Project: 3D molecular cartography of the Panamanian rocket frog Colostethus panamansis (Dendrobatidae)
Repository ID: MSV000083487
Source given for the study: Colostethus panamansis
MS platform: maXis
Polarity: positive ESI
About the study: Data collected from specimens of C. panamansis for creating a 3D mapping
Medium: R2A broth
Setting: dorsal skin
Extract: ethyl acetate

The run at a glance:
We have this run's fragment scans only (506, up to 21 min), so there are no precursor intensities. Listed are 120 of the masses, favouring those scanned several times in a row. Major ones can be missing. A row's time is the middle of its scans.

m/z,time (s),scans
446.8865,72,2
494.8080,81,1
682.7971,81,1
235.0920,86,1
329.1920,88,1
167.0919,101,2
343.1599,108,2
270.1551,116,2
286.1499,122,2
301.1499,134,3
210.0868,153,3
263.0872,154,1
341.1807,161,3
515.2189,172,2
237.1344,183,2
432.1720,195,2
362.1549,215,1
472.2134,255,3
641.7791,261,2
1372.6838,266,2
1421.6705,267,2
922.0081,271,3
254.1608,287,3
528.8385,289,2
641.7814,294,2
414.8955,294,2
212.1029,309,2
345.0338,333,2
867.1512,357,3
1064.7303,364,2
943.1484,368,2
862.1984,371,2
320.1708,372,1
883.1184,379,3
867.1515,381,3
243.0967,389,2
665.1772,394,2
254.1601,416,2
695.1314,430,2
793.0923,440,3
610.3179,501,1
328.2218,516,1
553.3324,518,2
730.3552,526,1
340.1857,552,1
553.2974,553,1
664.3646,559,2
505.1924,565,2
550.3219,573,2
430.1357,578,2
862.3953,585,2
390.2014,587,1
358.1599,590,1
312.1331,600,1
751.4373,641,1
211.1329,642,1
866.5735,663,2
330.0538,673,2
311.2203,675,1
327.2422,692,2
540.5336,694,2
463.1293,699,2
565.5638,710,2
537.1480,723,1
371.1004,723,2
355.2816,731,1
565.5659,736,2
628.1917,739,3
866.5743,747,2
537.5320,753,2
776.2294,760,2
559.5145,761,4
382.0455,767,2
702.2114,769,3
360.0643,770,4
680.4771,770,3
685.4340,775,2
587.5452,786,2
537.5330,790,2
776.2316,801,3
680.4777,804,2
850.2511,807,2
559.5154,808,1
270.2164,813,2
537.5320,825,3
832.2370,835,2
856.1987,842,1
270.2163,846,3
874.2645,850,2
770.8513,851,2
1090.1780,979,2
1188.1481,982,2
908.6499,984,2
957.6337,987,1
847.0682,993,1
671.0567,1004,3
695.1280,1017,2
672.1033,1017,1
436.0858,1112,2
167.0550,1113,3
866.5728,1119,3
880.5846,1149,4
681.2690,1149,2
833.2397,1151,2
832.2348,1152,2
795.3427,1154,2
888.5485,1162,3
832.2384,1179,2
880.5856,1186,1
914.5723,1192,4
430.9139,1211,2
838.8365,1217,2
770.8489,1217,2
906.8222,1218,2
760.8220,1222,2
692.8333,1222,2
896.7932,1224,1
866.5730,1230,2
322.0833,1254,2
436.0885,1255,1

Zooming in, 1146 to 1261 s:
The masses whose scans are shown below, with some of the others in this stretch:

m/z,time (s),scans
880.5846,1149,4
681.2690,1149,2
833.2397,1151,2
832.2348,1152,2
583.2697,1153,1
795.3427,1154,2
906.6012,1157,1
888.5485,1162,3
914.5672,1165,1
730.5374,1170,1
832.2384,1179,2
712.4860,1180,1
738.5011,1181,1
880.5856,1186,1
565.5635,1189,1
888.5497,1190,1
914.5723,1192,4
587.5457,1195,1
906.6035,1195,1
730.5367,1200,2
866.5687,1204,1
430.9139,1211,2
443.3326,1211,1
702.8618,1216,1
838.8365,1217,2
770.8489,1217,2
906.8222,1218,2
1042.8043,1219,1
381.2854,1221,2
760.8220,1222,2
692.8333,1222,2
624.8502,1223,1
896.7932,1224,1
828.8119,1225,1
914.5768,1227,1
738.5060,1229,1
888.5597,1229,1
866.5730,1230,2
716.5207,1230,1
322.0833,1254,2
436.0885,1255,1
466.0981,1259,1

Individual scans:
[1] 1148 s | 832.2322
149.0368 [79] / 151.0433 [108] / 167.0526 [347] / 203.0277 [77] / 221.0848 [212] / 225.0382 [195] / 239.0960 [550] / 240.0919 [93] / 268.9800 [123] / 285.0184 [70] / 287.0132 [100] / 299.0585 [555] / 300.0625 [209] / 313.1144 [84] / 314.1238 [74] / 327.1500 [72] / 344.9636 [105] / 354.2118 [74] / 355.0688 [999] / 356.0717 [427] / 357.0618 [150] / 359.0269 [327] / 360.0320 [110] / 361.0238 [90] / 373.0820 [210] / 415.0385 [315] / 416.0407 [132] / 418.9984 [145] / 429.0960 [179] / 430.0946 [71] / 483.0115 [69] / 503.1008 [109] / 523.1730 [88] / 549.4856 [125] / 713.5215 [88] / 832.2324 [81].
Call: Reads as siloxane background ion. A better scan would help confirm this.

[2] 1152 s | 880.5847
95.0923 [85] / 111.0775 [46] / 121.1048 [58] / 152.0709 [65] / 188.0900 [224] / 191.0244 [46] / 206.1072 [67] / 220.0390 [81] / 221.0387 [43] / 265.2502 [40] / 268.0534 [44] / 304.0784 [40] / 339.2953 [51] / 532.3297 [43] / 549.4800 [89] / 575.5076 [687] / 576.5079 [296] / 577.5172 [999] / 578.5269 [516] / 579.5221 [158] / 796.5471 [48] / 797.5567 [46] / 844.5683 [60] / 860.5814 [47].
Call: Tentative composition C45H87NO13P+.
Peaks: 152.0709 = C8H10NO2+; 188.0900 = C8H14NO4+; 265.2502 = C18H33O+; 575.5076 = C37H67O4+; 576.5079 = C33H71NO4P+; 578.5269 = C33H73NO4P+; 796.5471 = C44H79NO9P+; 797.5567 = C41H82O12P+ loss of C4H5NO; 844.5683 = C45H83NO11P+ loss of 2 H2O

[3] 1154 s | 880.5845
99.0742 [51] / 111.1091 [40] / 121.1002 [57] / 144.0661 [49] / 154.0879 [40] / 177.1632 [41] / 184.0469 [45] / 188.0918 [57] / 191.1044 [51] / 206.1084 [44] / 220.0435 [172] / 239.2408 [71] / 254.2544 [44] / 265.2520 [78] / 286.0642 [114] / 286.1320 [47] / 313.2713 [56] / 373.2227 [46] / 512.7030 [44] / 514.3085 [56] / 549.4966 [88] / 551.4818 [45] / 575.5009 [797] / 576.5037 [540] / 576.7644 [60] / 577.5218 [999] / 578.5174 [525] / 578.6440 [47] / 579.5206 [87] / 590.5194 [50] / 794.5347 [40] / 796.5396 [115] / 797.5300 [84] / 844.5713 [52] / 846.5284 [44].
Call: Tentative composition C45H87NO13P+. This spectrum alone may not be enough to confirm it.
Peaks: 121.1002 = C9H13+; 144.0661 = C6H10NO3+; 154.0879 = C8H12NO2+; 177.1632 = C13H21+; 184.0469 = C4H10NO7+; 188.0918 = C8H14NO4+; 191.1044 = C12H15O2+; 265.2520 = C18H33O+; 313.2713 = C19H37O3+; 373.2227 = C19H33O7+; 514.3085 = C23H49NO9P+; 549.4966 = C32H70O4P+; 551.4818 = C31H68O5P+; 577.5218 = C37H69O4+; 578.5174 = C36H68NO4+; 797.5300 = C44H78O10P+; 844.5713 = C45H83NO11P+ loss of 2 H2O
Ranked candidates for C45H86NO13P [M+H]+: 21% CCCCCCCCC=CCCCCCCCC(=O)OC(COC(=O)CCCCCCCCCCCCCCC)COP(=O)(O)OCCNCC1(O)OCC(O)C(O)C1O; 79% other

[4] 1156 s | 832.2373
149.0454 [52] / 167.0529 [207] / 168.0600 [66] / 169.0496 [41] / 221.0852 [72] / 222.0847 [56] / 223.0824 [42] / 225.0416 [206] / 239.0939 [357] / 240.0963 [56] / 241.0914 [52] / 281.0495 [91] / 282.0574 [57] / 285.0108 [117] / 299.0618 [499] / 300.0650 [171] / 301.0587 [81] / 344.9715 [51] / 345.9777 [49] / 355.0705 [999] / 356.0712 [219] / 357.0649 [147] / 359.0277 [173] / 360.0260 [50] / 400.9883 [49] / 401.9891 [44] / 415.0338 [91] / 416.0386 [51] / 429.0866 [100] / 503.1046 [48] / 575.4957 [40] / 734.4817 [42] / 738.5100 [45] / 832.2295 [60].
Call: Reads as siloxane background ion.

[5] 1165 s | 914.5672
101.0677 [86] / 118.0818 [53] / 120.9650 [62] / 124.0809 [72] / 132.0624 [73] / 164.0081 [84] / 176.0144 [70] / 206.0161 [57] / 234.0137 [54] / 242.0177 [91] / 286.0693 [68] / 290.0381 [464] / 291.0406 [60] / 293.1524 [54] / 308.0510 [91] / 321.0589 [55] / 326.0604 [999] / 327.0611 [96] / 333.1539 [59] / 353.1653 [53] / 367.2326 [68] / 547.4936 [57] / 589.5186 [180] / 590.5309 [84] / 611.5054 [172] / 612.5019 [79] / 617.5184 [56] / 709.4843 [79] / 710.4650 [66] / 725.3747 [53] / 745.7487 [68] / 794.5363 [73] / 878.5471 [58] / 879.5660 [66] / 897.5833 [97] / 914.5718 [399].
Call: Tentative composition C46H86NNaO13P+. Another ion of the same compound would help confirm this.

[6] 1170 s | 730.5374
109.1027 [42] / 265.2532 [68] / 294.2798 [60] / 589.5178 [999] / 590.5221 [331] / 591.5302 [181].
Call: Fragments are those of a phosphatidylethanolamine. Mass fits PE 35:2, C40H76NO8P, as [M+H]+. Only the total of carbons and double bonds is known.
Peaks: 109.1027 = C8H13+; 265.2532 = C18H33O+; 294.2798 = C19H36NO+; 589.5178 = C38H69O4+

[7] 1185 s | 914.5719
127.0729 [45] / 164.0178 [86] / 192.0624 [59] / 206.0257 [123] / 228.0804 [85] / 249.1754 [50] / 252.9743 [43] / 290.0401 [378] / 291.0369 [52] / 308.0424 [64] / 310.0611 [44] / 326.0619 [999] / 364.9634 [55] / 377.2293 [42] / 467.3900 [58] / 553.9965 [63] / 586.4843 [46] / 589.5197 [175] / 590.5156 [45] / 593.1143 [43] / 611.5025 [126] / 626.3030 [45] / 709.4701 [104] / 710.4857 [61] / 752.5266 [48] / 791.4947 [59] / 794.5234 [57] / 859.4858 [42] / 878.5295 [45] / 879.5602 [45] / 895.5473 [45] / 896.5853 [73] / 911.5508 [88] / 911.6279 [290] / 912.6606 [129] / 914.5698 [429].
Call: Tentative composition C46H86NNaO13P+. Another ion of the same compound would help confirm this.
Peaks: 127.0729 = C5H12NaO2+; 192.0624 = C8H11NNaO3+; 626.3030 = C29H50NNaO10P+; 914.5698 = C46H86NNaO13P+ (precursor)

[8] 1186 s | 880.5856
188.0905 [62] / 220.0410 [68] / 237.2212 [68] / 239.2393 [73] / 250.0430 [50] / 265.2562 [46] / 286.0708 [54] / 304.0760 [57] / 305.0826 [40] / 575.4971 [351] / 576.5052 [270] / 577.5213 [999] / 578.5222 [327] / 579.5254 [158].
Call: Tentative composition C45H87NO13P+.
Peaks: 188.0905 = C8H14NO4+; 237.2212 = C16H29O+; 239.2393 = C16H31O+; 305.0826 = C19H13O4+; 577.5213 = C37H69O4+

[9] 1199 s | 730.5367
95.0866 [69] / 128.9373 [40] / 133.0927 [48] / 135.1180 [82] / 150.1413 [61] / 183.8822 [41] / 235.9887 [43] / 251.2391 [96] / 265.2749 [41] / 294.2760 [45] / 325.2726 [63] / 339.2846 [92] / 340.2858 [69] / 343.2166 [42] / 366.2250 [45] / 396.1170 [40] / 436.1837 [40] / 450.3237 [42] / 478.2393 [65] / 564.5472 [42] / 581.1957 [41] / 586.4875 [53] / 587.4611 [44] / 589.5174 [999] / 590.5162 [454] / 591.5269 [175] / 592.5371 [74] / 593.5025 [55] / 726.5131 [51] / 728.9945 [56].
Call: phosphatidylethanolamine; PE 35:2; C40H76NO8P; [M+H]+.
Peaks: 95.0866 = C7H11+; 135.1180 = C10H15+; 251.2391 = C17H31O+; 294.2760 = C19H36NO+; 325.2726 = C20H37O3+; 340.2858 = C20H38NO3+; 450.3237 = C26H44NO5+; 589.5174 = C38H69O4+; 590.5162 = C37H68NO4+

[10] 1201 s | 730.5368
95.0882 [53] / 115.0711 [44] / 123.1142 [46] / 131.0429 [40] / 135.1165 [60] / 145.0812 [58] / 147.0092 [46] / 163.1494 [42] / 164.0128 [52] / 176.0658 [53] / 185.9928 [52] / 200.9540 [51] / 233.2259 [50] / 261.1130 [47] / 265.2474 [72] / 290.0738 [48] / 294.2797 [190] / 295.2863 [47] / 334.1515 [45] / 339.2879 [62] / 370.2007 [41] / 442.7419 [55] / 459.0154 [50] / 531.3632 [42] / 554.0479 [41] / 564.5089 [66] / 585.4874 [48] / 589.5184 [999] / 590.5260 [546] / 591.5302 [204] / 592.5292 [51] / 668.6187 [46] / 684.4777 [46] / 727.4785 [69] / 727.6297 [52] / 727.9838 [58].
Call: Level 3: PE 35:2 | C40H76NO8P | [M+H]+.
Peaks: 135.1165 = C10H15+; 163.1494 = C12H19+; 233.2259 = C17H29+; 261.1130 = C15H17O4+; 294.2797 = C19H36NO+; 339.2879 = C21H39O3+; 585.4874 = C38H65O4+; 589.5184 = C38H69O4+; 590.5260 = C34H73NO4P+

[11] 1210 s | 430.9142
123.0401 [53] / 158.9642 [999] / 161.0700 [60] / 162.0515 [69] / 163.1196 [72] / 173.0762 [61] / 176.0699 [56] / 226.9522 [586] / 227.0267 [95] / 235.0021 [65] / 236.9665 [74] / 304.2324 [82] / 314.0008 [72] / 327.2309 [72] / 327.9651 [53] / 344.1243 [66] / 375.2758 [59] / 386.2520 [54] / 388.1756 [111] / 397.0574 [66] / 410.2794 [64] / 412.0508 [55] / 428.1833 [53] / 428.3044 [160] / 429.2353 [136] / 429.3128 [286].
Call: Reads as salt cluster ion. A better scan would help confirm this.

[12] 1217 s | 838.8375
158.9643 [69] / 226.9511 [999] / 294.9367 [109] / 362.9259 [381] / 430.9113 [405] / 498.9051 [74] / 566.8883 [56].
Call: Reads as salt cluster ion.

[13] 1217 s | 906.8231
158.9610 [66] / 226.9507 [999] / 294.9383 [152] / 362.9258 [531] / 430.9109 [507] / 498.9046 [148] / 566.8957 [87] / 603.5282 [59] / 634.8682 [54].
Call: Reads as salt cluster ion.

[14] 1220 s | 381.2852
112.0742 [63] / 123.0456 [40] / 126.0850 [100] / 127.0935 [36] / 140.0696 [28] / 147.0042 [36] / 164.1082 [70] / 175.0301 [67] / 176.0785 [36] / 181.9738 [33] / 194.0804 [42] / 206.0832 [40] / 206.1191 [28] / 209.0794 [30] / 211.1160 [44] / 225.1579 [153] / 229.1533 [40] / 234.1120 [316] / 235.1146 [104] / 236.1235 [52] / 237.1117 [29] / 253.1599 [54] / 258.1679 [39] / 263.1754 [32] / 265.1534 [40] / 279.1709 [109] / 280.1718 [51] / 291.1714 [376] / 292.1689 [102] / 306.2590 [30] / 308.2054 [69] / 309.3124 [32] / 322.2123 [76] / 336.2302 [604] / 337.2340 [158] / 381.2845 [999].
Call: Ion C20H37N4O3+, likely [M+H]+ of C20H36N4O3; structure open.

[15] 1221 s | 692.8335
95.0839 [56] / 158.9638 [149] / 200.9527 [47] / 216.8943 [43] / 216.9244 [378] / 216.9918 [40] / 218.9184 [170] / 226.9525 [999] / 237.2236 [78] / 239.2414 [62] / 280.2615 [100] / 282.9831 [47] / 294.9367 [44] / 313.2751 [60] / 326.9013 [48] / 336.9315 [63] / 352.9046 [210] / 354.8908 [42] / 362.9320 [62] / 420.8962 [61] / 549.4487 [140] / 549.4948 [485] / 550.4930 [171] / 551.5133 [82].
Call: Reads as inorganic or metal-containing ion. A better scan would help confirm this.

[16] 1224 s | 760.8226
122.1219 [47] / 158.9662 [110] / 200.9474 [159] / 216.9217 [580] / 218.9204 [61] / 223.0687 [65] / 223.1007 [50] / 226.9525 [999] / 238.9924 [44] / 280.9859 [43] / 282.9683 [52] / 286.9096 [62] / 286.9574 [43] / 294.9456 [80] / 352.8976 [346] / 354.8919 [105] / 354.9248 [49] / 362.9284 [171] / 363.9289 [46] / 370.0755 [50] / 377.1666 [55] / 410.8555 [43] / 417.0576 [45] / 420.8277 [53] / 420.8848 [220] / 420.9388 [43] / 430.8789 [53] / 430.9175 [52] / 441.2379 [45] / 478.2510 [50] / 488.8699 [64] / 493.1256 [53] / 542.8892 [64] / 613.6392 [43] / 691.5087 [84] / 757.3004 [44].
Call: Likely salt cluster ion: C10H10O20ClNa12+.

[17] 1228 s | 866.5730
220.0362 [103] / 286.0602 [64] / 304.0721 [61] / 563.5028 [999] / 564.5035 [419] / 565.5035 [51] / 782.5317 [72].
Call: Tentative composition C44H85NO13P+.
Peaks: 220.0362 = C7H11NO5P+; 304.0721 = C15H15NO4P+; 563.5028 = C36H67O4+; 782.5317 = C43H77NO9P+

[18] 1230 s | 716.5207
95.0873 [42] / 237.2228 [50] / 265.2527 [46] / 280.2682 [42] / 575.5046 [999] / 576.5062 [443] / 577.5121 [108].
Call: phosphatidylethanolamine; PE 34:2; C39H74NO8P; [M+H]+. Only the total of carbons and double bonds is known.
Peaks: 95.0873 = C7H11+; 237.2228 = C16H29O+; 265.2527 = C18H33O+; 575.5046 = C37H67O4+

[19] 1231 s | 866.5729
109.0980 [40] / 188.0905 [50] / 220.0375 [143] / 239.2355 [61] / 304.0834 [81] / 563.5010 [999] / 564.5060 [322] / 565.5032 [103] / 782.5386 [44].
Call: Tentative composition C44H85NO13P+.
Peaks: 188.0905 = C8H14NO4+; 239.2355 = C16H31O+; 304.0834 = C15H14NO6+

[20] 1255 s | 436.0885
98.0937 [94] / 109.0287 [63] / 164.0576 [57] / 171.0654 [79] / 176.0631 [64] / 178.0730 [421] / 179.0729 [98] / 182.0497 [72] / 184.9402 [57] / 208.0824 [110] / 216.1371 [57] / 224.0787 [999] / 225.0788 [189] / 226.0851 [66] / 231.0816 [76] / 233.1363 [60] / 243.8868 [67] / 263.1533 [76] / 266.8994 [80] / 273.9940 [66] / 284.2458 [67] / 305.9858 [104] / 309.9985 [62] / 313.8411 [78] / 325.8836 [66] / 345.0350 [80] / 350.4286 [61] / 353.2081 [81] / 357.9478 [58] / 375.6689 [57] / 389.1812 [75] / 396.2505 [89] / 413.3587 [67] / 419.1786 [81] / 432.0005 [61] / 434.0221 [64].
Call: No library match. Tentative formulas, best first: C19H18NO11+, score 0.54; C16H22NO11S+, score 0.12. If right, neutral C19H14O11, [M+NH4]+. Under C19H18NO11+: fragment formulas: 231.0816 C17H11O+, 171.0654 C8H11O4+, 109.0287 C6H5O2+.

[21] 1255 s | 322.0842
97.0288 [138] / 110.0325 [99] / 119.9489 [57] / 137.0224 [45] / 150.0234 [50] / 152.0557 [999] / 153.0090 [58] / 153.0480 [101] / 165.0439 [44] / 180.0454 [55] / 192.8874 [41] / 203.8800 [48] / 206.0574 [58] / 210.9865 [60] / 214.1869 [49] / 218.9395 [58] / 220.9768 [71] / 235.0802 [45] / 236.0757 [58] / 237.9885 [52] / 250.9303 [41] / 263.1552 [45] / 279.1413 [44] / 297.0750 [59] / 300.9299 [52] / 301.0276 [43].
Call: Best formula C15H13F2N3OS as [M+H]+; not identified further.
Peaks: 137.0224 = C5H7F2S+

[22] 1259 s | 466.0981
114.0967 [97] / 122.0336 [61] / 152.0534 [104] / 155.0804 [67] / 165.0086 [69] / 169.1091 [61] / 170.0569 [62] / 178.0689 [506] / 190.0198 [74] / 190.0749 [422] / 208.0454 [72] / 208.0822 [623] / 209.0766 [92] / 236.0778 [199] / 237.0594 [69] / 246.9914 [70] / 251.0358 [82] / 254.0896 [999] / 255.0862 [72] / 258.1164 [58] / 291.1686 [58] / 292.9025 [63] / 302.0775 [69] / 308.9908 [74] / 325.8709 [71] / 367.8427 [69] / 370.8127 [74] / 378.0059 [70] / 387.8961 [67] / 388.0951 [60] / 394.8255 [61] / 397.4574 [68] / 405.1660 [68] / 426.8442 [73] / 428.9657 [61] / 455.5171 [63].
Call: Tentative composition C14H21N5O11P+.
Peaks: 122.0336 = C5H4N3O+; 155.0804 = C7H11N2O2+; 209.0766 = C6H13N2O6+; 378.0059 = C9H9N5O10P+ loss of C5H12O
Ranked candidates for C14H20N5O11P [M+H]+: 20% O=C(O)C(CCO)Nc1nc2c(ncn2C2OC(COP(=O)(O)O)C(O)C2O)c(=O)[nH]1; 15% O=C(O)C(O)CCNc1nc2c(ncn2C2OC(COP(=O)(O)O)C(O)C2O)c(=O)[nH]1; 65% other

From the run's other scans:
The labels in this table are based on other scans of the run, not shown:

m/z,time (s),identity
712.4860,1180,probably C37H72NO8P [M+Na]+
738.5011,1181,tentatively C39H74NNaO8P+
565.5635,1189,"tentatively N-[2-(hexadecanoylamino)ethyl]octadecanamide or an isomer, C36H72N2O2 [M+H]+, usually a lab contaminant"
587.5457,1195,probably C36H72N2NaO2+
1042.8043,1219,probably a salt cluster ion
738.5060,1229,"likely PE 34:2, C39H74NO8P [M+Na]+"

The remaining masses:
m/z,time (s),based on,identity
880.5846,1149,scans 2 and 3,tentatively C45H87NO13P+
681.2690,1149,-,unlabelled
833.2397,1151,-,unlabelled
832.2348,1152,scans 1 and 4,probably a siloxane background ion
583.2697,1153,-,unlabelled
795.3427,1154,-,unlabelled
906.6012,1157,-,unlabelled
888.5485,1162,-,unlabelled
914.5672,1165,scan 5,tentatively C46H86NNaO13P+
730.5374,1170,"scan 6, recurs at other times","PE 35:2, C40H76NO8P [M+H]+ (perhaps background, or a peak's tail)"
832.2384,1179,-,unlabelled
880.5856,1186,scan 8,tentatively C45H87NO13P+
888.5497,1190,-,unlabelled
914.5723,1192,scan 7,tentatively C46H86NNaO13P+
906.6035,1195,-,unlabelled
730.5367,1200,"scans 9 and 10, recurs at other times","PE 35:2, C40H76NO8P [M+H]+ (perhaps background, or a peak's tail)"
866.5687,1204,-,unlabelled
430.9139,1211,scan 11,probably a salt cluster ion
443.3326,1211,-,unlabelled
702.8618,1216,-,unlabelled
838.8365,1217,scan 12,probably a salt cluster ion
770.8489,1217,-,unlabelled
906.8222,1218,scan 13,probably a salt cluster ion
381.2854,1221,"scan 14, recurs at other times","probably C20H36N4O3 [M+H]+ (perhaps background, or a peak's tail)"
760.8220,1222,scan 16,probably a salt cluster ion
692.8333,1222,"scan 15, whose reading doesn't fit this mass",unlabelled
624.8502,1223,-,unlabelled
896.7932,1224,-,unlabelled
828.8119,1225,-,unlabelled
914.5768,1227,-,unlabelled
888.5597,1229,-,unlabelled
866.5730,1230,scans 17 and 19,tentatively C44H85NO13P+
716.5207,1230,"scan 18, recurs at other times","PE 34:2, C39H74NO8P [M+H]+ (perhaps background, or a peak's tail)"
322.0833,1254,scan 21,probably C15H13F2N3OS [M+H]+
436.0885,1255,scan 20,unlabelled
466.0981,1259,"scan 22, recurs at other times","tentatively C14H21N5O11P+ (perhaps background, or a peak's tail)"